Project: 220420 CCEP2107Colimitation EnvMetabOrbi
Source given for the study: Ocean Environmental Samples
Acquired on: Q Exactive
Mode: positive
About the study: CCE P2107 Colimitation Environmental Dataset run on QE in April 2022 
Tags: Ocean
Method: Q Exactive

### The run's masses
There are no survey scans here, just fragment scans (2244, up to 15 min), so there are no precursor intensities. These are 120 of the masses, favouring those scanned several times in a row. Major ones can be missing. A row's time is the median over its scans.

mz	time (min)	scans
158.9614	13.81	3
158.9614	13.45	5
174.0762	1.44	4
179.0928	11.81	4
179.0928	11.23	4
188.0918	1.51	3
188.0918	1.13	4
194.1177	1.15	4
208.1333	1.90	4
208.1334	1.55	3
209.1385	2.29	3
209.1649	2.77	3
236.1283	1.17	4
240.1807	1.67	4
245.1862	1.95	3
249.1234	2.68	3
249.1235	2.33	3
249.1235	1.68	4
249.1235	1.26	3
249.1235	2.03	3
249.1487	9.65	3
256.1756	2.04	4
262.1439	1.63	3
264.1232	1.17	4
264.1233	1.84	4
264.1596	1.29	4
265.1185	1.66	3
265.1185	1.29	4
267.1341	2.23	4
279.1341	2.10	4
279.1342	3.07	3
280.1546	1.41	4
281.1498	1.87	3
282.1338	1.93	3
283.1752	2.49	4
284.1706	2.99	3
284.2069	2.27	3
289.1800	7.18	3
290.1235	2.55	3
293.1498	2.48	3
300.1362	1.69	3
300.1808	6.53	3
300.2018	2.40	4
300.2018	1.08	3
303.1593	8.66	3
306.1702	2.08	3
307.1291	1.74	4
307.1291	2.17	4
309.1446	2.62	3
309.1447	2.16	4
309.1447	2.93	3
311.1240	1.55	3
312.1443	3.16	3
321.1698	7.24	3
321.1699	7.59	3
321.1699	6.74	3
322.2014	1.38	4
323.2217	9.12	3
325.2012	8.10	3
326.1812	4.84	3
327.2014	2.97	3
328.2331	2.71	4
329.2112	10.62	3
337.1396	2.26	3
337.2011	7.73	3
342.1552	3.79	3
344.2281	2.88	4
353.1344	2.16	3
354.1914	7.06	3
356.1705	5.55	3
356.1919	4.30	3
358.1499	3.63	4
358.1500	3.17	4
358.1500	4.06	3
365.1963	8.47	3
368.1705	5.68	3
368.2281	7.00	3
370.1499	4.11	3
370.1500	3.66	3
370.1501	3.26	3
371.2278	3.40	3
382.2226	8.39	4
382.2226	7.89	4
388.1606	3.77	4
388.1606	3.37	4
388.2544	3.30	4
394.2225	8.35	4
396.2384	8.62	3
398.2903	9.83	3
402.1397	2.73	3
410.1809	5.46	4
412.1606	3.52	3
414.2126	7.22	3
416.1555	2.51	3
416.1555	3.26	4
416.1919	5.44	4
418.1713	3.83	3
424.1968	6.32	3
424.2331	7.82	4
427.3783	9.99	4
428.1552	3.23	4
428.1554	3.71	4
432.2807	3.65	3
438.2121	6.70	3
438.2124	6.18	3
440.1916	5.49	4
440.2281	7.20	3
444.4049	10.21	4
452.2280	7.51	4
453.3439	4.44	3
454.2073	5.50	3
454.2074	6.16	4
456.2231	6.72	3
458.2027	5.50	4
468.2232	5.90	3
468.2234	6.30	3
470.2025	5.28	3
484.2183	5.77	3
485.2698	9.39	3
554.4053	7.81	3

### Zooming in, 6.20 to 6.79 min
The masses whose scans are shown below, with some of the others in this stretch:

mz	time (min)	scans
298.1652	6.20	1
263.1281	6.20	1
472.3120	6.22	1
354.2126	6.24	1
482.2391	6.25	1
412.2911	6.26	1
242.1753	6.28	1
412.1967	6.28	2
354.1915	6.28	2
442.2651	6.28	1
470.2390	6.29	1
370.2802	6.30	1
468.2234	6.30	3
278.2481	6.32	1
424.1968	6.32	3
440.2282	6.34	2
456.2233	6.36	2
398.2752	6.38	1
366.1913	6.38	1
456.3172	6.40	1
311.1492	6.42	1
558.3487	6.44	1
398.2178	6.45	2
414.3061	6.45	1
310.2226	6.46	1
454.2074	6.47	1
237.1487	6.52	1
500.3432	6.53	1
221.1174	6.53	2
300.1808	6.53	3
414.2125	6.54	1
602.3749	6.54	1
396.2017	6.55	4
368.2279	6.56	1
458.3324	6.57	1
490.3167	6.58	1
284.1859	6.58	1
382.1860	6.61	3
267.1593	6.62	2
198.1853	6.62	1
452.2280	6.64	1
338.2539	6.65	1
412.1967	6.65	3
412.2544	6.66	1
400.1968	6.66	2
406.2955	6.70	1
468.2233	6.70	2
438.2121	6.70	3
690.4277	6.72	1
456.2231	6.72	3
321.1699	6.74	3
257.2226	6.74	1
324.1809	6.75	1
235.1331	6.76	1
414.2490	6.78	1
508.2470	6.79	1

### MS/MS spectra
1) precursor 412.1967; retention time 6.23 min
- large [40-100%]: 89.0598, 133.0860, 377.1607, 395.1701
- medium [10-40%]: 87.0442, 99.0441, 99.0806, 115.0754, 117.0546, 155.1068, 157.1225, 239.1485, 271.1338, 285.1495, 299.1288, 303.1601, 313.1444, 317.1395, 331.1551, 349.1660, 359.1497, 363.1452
Ion C20H30NO8+, likely [M+NH4]+ of C20H26O8; structure open. This scan alone may not settle the call.
Peaks: m/z 87.0442 C4H7O2+; m/z 89.0598 C4H9O2+; m/z 99.0441 C5H7O2+; m/z 99.0806 C6H11O+; m/z 115.0754 C6H11O2+; m/z 117.0546 C5H9O3+; m/z 133.0860 C6H13O3+; m/z 155.1068 C9H15O2+; m/z 157.1225 C9H17O2+; m/z 239.1485 C10H23O6+; m/z 271.1338 C17H19O3+; m/z 285.1495 C18H21O3+; m/z 299.1288 C18H19O4+; m/z 303.1601 C18H23O4+; m/z 313.1444 C19H21O4+; m/z 317.1395 C18H21O5+; m/z 331.1551 C19H23O5+; m/z 359.1497 C20H23O6+ loss of 2 H2O + NH3; m/z 363.1452 C19H23O7+; m/z 377.1607 C20H25O7+ loss of H2O + NH3; m/z 395.1701 C20H27O8+ loss of NH3

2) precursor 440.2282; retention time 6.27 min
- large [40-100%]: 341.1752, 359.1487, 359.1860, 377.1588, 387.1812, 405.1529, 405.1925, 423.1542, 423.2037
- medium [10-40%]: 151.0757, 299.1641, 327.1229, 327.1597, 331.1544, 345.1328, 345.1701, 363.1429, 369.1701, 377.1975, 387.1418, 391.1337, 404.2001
Ion C22H34NO8+, likely [M+NH4]+ of C22H30O8; structure open.
Peaks: m/z 151.0757 C9H11O2+; m/z 299.1641 C19H23O3+; m/z 327.1229 C19H19O5+; m/z 327.1597 C20H23O4+; m/z 331.1544 C19H23O5+; m/z 341.1752 C21H25O4+; m/z 345.1328 C19H21O6+; m/z 345.1701 C20H25O5+; m/z 359.1487 C20H23O6+; m/z 359.1860 C21H27O5+; m/z 369.1701 C22H25O5+; m/z 377.1588 C20H25O7+; m/z 387.1812 C22H27O6+ loss of 2 H2O + NH3

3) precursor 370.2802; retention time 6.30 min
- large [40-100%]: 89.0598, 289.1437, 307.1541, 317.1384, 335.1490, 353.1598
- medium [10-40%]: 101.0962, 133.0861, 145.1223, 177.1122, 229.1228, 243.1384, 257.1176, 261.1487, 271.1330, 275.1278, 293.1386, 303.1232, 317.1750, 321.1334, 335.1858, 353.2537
Precursor loses NH3 to 353.2537. Fragments with one fitting formula: 145.1223 C8H17O2+, 133.0861 C6H13O3+, 101.0962 C6H13O+, 89.0598 C4H9O2+. Often a marker: 133.0861 (polyethylene glycol unit), 89.0598 (polyethylene glycol unit); isomers are possible. No confident formula. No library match.

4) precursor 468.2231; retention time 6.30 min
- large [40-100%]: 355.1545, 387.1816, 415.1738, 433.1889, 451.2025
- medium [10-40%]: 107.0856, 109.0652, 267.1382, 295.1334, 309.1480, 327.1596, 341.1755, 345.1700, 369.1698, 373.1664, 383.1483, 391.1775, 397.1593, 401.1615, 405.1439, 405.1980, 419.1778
Ion C23H34NO9+, likely [M+NH4]+ of C23H30O9; structure open.

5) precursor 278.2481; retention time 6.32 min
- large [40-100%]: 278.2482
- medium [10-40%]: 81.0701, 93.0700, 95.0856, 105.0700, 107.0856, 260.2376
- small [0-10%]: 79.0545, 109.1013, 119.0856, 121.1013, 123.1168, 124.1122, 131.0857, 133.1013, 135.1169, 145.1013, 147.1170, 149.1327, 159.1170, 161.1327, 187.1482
Composition C18H32NO+; not identified further.
Peaks: m/z 79.0545 C6H7+; m/z 81.0701 C6H9+; m/z 93.0700 C7H9+; m/z 95.0856 C7H11+; m/z 105.0700 C8H9+; m/z 107.0856 C8H11+; m/z 109.1013 C8H13+; m/z 119.0856 C9H11+; m/z 121.1013 C9H13+; m/z 123.1168 C9H15+; m/z 124.1122 C8H14N+; m/z 131.0857 C10H11+; m/z 133.1013 C10H13+; m/z 135.1169 C10H15+; m/z 145.1013 C11H13+; m/z 147.1170 C11H15+; m/z 149.1327 C11H17+; m/z 161.1327 C12H17+; m/z 260.2376 C18H30N+ loss of H2O; m/z 278.2482 C18H32NO+ (precursor)

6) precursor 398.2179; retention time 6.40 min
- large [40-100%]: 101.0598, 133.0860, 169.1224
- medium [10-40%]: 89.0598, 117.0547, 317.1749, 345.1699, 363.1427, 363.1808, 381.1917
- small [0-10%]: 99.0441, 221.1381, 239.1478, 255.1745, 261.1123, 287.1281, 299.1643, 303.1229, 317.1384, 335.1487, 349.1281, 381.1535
Ion C20H32NO7+, likely [M+NH4]+ of C20H28O7; structure open.
Peaks: m/z 89.0598 C4H9O2+; m/z 99.0441 C5H7O2+; m/z 101.0598 C5H9O2+; m/z 117.0547 C5H9O3+; m/z 133.0860 C6H13O3+; m/z 169.1224 C10H17O2+; m/z 221.1381 C10H21O5+; m/z 255.1745 C18H23O+; m/z 287.1281 C17H19O4+; m/z 299.1643 C19H23O3+; m/z 303.1229 C17H19O5+; m/z 317.1384 C18H21O5+; m/z 317.1749 C19H25O4+; m/z 335.1487 C18H23O6+; m/z 345.1699 C20H25O5+ loss of 2 H2O + NH3; m/z 363.1808 C20H27O6+ loss of H2O + NH3; m/z 381.1917 C20H29O7+ loss of NH3

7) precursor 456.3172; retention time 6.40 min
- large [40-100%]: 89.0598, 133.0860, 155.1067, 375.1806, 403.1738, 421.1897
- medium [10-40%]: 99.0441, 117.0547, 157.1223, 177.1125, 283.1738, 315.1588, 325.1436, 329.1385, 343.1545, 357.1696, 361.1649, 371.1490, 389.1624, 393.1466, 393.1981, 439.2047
Composition C21H46NO9+; not identified further. This scan alone may not settle the call. Some main peaks are unassigned, so the spectrum may be mixed.

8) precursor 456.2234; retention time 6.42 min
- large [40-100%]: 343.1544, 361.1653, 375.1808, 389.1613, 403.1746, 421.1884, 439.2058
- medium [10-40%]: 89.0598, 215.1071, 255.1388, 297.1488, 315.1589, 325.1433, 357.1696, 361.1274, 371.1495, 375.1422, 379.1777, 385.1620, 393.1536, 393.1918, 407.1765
Ion C22H34NO9+, likely [M+NH4]+ of C22H30O9; structure open.
Peaks: m/z 89.0598 C4H9O2+; m/z 215.1071 C14H15O2+; m/z 297.1488 C19H21O3+; m/z 315.1589 C19H23O4+; m/z 325.1433 C20H21O4+; m/z 343.1544 C20H23O5+; m/z 357.1696 C21H25O5+; m/z 361.1653 C20H25O6+; m/z 371.1495 C21H23O6+; m/z 375.1808 C21H27O6+; m/z 393.1536 C20H25O8+; m/z 393.1918 C21H29O7+ loss of CH5NO2; m/z 403.1746 C22H27O7+ loss of 2 H2O + NH3

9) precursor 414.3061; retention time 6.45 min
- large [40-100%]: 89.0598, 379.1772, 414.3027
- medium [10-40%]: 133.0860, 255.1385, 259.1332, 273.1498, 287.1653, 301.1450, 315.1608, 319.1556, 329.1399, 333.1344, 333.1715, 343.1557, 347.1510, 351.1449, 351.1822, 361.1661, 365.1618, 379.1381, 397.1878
Fragments with one fitting formula: 133.0860 C6H13O3+, 89.0598 C4H9O2+. Often a marker: 133.0860 (polyethylene glycol unit), 89.0598 (polyethylene glycol unit); isomers are possible. No confident formula. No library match.

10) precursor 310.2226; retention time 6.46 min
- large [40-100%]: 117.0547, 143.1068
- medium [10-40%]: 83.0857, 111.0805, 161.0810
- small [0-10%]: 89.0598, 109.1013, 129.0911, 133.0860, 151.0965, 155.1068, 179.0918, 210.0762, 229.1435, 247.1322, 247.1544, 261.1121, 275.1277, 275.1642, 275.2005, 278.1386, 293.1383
Ion C14H32NO6+, likely [M+NH4]+ of C14H28O6; structure open.
Peaks: m/z 83.0857 C6H11+; m/z 89.0598 C4H9O2+; m/z 111.0805 C7H11O+; m/z 117.0547 C5H9O3+; m/z 129.0911 C7H13O2+; m/z 133.0860 C6H13O3+; m/z 143.1068 C8H15O2+; m/z 151.0965 C6H15O4+; m/z 155.1068 C9H15O2+; m/z 161.0810 C7H13O4+; m/z 229.1435 C12H21O4+; m/z 247.1544 C12H23O5+

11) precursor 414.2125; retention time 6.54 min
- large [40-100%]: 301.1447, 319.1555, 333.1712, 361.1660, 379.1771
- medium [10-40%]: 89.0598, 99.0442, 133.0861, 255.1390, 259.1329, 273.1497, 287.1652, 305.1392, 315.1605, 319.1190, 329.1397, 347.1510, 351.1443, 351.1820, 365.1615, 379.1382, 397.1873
Ion C20H32NO8+, likely [M+NH4]+ of C20H28O8; structure open.

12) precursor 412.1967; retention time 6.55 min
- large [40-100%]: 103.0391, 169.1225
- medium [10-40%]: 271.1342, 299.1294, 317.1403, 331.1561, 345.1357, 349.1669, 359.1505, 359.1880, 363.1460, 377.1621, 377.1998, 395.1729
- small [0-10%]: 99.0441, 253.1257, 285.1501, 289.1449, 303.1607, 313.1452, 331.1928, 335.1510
Composition C20H30NO8+; not identified further. This scan alone may not settle the call.

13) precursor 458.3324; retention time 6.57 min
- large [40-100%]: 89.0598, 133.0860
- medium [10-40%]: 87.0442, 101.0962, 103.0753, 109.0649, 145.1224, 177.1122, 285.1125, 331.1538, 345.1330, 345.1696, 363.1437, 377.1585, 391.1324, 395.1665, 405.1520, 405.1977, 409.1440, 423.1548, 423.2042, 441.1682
Fragments with one fitting formula: 145.1224 C8H17O2+, 133.0860 C6H13O3+, 109.0649 C7H9O+, 103.0753 C5H11O2+, 101.0962 C6H13O+, 89.0598 C4H9O2+, 87.0442 C4H7O2+. Often a marker: 133.0860 (polyethylene glycol unit), 89.0598 (polyethylene glycol unit); isomers are possible. No confident formula. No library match.

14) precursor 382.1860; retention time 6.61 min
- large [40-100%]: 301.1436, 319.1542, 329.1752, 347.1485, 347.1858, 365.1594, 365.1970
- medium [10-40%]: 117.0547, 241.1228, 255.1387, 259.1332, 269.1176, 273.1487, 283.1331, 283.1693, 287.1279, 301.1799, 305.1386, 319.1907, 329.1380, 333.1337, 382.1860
Ion C19H28NO7+, likely [M+NH4]+ of C19H24O7; structure open.
Peaks: m/z 117.0547 C5H9O3+; m/z 241.1228 C16H17O2+; m/z 255.1387 C17H19O2+; m/z 259.1332 C16H19O3+; m/z 269.1176 C17H17O3+; m/z 273.1487 C17H21O3+; m/z 283.1331 C18H19O3+; m/z 287.1279 C17H19O4+; m/z 301.1436 C18H21O4+; m/z 305.1386 C17H21O5+ loss of C2H7NO2; m/z 319.1542 C18H23O5+ loss of CH5NO2; m/z 329.1380 C19H21O5+ loss of 2 H2O + NH3; m/z 333.1337 C18H21O6+; m/z 347.1485 C19H23O6+ loss of H2O + NH3; m/z 365.1594 C19H25O7+ loss of NH3; m/z 382.1860 C19H28NO7+ (precursor)

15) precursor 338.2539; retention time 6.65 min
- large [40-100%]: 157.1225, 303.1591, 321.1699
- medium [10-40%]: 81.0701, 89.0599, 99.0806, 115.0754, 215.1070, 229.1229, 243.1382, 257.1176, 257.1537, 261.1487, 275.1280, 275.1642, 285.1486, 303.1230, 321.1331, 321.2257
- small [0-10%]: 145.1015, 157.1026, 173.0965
Fragments with one fitting formula: 115.0754 C6H11O2+, 99.0806 C6H11O+, 89.0599 C4H9O2+, 81.0701 C6H9+. Often a marker: 89.0599 (polyethylene glycol unit); isomers are possible. No confident formula. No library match.

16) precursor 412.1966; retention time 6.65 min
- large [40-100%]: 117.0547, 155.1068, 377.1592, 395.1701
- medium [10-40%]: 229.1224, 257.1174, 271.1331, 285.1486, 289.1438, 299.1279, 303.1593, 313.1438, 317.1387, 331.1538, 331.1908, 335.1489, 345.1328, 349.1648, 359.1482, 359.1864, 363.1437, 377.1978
Ion C20H30NO8+, likely [M+NH4]+ of C20H26O8; structure open.
Peaks: m/z 117.0547 C5H9O3+; m/z 155.1068 C9H15O2+; m/z 229.1224 C15H17O2+; m/z 271.1331 C17H19O3+; m/z 285.1486 C18H21O3+; m/z 289.1438 C17H21O4+; m/z 299.1279 C18H19O4+; m/z 303.1593 C18H23O4+; m/z 313.1438 C19H21O4+; m/z 317.1387 C18H21O5+; m/z 331.1538 C19H23O5+; m/z 335.1489 C18H23O6+ loss of C2H7NO2; m/z 345.1328 C19H21O6+; m/z 349.1648 C19H25O6+ loss of CH5NO2; m/z 359.1482 C20H23O6+ loss of 2 H2O + NH3; m/z 363.1437 C19H23O7+; m/z 377.1592 C20H25O7+ loss of H2O + NH3; m/z 395.1701 C20H27O8+ loss of NH3

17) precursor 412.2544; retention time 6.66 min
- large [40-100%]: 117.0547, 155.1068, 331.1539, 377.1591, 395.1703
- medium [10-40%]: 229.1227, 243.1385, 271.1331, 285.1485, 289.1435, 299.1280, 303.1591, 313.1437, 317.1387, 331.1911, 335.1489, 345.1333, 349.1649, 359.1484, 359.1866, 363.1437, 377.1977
Ion C18H38NO9+, likely [M+NH4]+ of C18H34O9; structure open. Some main peaks are unassigned, so the spectrum may be mixed.

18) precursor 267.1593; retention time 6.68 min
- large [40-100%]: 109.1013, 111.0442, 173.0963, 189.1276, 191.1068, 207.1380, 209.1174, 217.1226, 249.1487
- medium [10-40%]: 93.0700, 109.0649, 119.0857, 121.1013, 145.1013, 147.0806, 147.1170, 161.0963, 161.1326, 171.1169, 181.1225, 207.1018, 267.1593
Composition C15H23O4+; not identified further.
Peaks: m/z 93.0700 C7H9+; m/z 109.0649 C7H9O+; m/z 109.1013 C8H13+; m/z 111.0442 C6H7O2+; m/z 119.0857 C9H11+; m/z 121.1013 C9H13+; m/z 145.1013 C11H13+; m/z 147.0806 C10H11O+; m/z 147.1170 C11H15+; m/z 161.0963 C11H13O+; m/z 161.1326 C12H17+; m/z 171.1169 C13H15+; m/z 173.0963 C12H13O+; m/z 181.1225 C11H17O2+ loss of C4H6O2; m/z 189.1276 C13H17O+ loss of C2H6O3; m/z 191.1068 C12H15O2+ loss of C3H8O2; m/z 207.1018 C12H15O3+ loss of C3H8O; m/z 207.1380 C13H19O2+ loss of C2H4O2; m/z 209.1174 C12H17O3+ loss of C3H6O; m/z 217.1226 C14H17O2+; m/z 249.1487 C15H21O3+ loss of H2O; m/z 267.1593 C15H23O4+ (precursor)

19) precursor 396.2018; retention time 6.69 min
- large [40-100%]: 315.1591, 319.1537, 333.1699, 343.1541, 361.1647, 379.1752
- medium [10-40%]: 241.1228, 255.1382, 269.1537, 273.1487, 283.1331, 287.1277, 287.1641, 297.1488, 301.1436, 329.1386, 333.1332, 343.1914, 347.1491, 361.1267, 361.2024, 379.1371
Ion C20H30NO7+, likely [M+NH4]+ of C20H26O7; structure open.
Peaks: m/z 255.1382 C17H19O2+; m/z 269.1537 C18H21O2+; m/z 273.1487 C17H21O3+; m/z 283.1331 C18H19O3+; m/z 287.1277 C17H19O4+; m/z 287.1641 C18H23O3+; m/z 297.1488 C19H21O3+; m/z 301.1436 C18H21O4+; m/z 315.1591 C19H23O4+; m/z 319.1537 C18H23O5+ loss of C2H7NO2; m/z 329.1386 C19H21O5+; m/z 333.1332 C18H21O6+; m/z 333.1699 C19H25O5+ loss of CH5NO2; m/z 343.1541 C20H23O5+ loss of 2 H2O + NH3; m/z 347.1491 C19H23O6+; m/z 361.1647 C20H25O6+ loss of H2O + NH3; m/z 379.1752 C20H27O7+ loss of NH3

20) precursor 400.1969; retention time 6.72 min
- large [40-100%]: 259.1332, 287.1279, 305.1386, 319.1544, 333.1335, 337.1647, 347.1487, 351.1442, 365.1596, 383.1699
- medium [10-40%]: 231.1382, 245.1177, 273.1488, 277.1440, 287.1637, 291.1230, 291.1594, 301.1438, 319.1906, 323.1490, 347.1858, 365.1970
Ion C19H30NO8+, likely [M+NH4]+ of C19H26O8; structure open.
Peaks: m/z 231.1382 C15H19O2+; m/z 259.1332 C16H19O3+; m/z 273.1488 C17H21O3+; m/z 277.1440 C16H21O4+; m/z 287.1279 C17H19O4+; m/z 287.1637 C18H23O3+; m/z 291.1230 C16H19O5+; m/z 291.1594 C17H23O4+; m/z 301.1438 C18H21O4+; m/z 305.1386 C17H21O5+; m/z 319.1544 C18H23O5+; m/z 323.1490 C17H23O6+ loss of C2H7NO2; m/z 333.1335 C18H21O6+; m/z 337.1647 C18H25O6+ loss of CH5NO2; m/z 347.1487 C19H23O6+ loss of 2 H2O + NH3; m/z 351.1442 C18H23O7+; m/z 365.1596 C19H25O7+ loss of H2O + NH3; m/z 383.1699 C19H27O8+ loss of NH3

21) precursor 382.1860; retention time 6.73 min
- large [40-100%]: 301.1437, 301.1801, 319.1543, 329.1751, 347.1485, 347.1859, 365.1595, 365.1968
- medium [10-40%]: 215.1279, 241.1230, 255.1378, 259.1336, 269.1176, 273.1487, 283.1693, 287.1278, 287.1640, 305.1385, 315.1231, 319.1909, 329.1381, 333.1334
Ion C19H28NO7+, likely [M+NH4]+ of C19H24O7; structure open.
Peaks: m/z 215.1279 C11H19O4+; m/z 241.1230 C16H17O2+; m/z 255.1378 C17H19O2+; m/z 259.1336 C16H19O3+; m/z 269.1176 C17H17O3+; m/z 273.1487 C17H21O3+; m/z 287.1278 C17H19O4+; m/z 287.1640 C18H23O3+ loss of CH5NO4; m/z 301.1437 C18H21O4+; m/z 305.1385 C17H21O5+ loss of C2H7NO2; m/z 315.1231 C18H19O5+; m/z 319.1543 C18H23O5+ loss of CH5NO2; m/z 329.1381 C19H21O5+ loss of 2 H2O + NH3; m/z 333.1334 C18H21O6+; m/z 347.1485 C19H23O6+ loss of H2O + NH3; m/z 365.1595 C19H25O7+ loss of NH3

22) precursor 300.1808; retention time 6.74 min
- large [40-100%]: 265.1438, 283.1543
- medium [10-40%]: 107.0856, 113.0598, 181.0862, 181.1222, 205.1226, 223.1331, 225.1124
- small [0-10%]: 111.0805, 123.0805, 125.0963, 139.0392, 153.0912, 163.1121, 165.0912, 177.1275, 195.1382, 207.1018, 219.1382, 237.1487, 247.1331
Ion C15H26NO5+, likely [M+NH4]+ of C15H22O5; structure open.
Peaks: m/z 107.0856 C8H11+; m/z 111.0805 C7H11O+; m/z 113.0598 C6H9O2+; m/z 123.0805 C8H11O+; m/z 125.0963 C8H13O+; m/z 139.0392 C7H7O3+; m/z 153.0912 C9H13O2+; m/z 163.1121 C11H15O+; m/z 165.0912 C10H13O2+; m/z 177.1275 C12H17O+; m/z 181.0862 C10H13O3+; m/z 181.1222 C11H17O2+; m/z 205.1226 C13H17O2+; m/z 207.1018 C12H15O3+; m/z 219.1382 C14H19O2+; m/z 223.1331 C13H19O3+ loss of C2H7NO2; m/z 225.1124 C12H17O4+ loss of C3H9NO; m/z 237.1487 C14H21O3+ loss of CH5NO2; m/z 247.1331 C15H19O3+ loss of 2 H2O + NH3; m/z 265.1438 C15H21O4+ loss of H2O + NH3; m/z 283.1543 C15H23O5+ loss of NH3

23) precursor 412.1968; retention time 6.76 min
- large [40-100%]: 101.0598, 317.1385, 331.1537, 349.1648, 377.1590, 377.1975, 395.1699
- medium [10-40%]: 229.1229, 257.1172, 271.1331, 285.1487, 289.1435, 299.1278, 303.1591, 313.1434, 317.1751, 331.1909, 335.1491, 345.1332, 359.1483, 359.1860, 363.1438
Ion C20H30NO8+, likely [M+NH4]+ of C20H26O8; structure open. This scan alone may not settle the call.
Peaks: m/z 101.0598 C5H9O2+; m/z 229.1229 C15H17O2+; m/z 271.1331 C17H19O3+; m/z 285.1487 C18H21O3+; m/z 289.1435 C17H21O4+; m/z 299.1278 C18H19O4+; m/z 303.1591 C18H23O4+; m/z 313.1434 C19H21O4+; m/z 317.1385 C18H21O5+; m/z 317.1751 C19H25O4+ loss of CH5NO4; m/z 331.1537 C19H23O5+; m/z 335.1491 C18H23O6+ loss of C2H7NO2; m/z 345.1332 C19H21O6+; m/z 349.1648 C19H25O6+ loss of CH5NO2; m/z 359.1483 C20H23O6+ loss of 2 H2O + NH3; m/z 363.1438 C19H23O7+; m/z 377.1590 C20H25O7+ loss of H2O + NH3; m/z 395.1699 C20H27O8+ loss of NH3

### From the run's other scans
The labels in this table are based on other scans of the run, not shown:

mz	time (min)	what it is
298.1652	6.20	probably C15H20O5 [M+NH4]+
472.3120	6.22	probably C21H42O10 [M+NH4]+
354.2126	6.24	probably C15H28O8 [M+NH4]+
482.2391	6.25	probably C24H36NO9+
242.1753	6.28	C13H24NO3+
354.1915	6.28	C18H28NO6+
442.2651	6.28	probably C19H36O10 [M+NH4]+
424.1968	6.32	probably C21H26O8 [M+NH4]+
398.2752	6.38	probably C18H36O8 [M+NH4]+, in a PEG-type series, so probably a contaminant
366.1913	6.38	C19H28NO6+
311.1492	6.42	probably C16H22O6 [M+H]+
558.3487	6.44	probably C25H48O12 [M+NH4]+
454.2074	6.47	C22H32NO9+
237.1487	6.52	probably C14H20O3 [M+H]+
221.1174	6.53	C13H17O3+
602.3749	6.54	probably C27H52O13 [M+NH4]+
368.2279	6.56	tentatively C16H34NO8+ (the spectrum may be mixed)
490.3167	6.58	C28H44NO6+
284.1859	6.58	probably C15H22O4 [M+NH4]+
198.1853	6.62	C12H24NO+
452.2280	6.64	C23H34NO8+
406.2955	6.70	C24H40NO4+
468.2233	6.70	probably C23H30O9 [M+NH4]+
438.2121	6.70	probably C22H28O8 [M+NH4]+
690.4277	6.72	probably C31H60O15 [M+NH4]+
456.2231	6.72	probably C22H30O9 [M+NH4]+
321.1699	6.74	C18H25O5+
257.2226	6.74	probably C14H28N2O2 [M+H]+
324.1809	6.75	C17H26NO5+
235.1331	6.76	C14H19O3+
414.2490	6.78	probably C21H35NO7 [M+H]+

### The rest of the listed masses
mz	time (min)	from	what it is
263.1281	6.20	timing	probably [M+H-H2O]+ of the molecule that gives 298.1652 (C15H20O5)
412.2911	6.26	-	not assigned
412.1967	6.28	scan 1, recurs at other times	probably C20H26O8 [M+NH4]+ (perhaps background, or a peak's tail)
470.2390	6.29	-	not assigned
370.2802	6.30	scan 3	not assigned
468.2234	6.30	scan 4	probably C23H30O9 [M+NH4]+
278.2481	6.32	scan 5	C18H32NO+
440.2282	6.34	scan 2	probably C22H30O8 [M+NH4]+
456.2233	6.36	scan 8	probably C22H30O9 [M+NH4]+
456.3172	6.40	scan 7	probably C21H46NO9+ (the spectrum may be mixed)
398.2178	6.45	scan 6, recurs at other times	probably C20H28O7 [M+NH4]+ (perhaps background, or a peak's tail)
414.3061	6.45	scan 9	not assigned
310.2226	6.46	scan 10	probably C14H28O6 [M+NH4]+, in a PEG-type series, so probably a contaminant
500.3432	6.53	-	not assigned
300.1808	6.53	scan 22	probably C15H22O5 [M+NH4]+
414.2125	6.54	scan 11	probably C20H28O8 [M+NH4]+
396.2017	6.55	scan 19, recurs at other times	probably C20H26O7 [M+NH4]+ (perhaps background, or a peak's tail)
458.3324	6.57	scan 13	not assigned
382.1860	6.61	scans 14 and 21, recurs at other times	probably C19H24O7 [M+NH4]+ (perhaps background, or a peak's tail)
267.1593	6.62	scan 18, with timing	probably [M+H]+ of the molecule that gives 284.1859 (C15H22O4)
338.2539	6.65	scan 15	not assigned
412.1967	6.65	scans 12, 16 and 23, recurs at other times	probably C20H26O8 [M+NH4]+ (perhaps background, or a peak's tail)
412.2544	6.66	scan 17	probably C18H34O9 [M+NH4]+ (the spectrum may be mixed)
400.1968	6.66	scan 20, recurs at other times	probably C19H26O8 [M+NH4]+ (perhaps background, or a peak's tail)
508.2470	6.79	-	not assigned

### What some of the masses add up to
- At 6.20 min, 2 masses probably come from one molecule, C15H20O5: 298.1652 [M+NH4]+ and 263.1281 [M+H-H2O]+.
- At 6.58 min, 2 masses probably come from one molecule, C15H22O4: 284.1859 [M+NH4]+ and 267.1593 [M+H]+.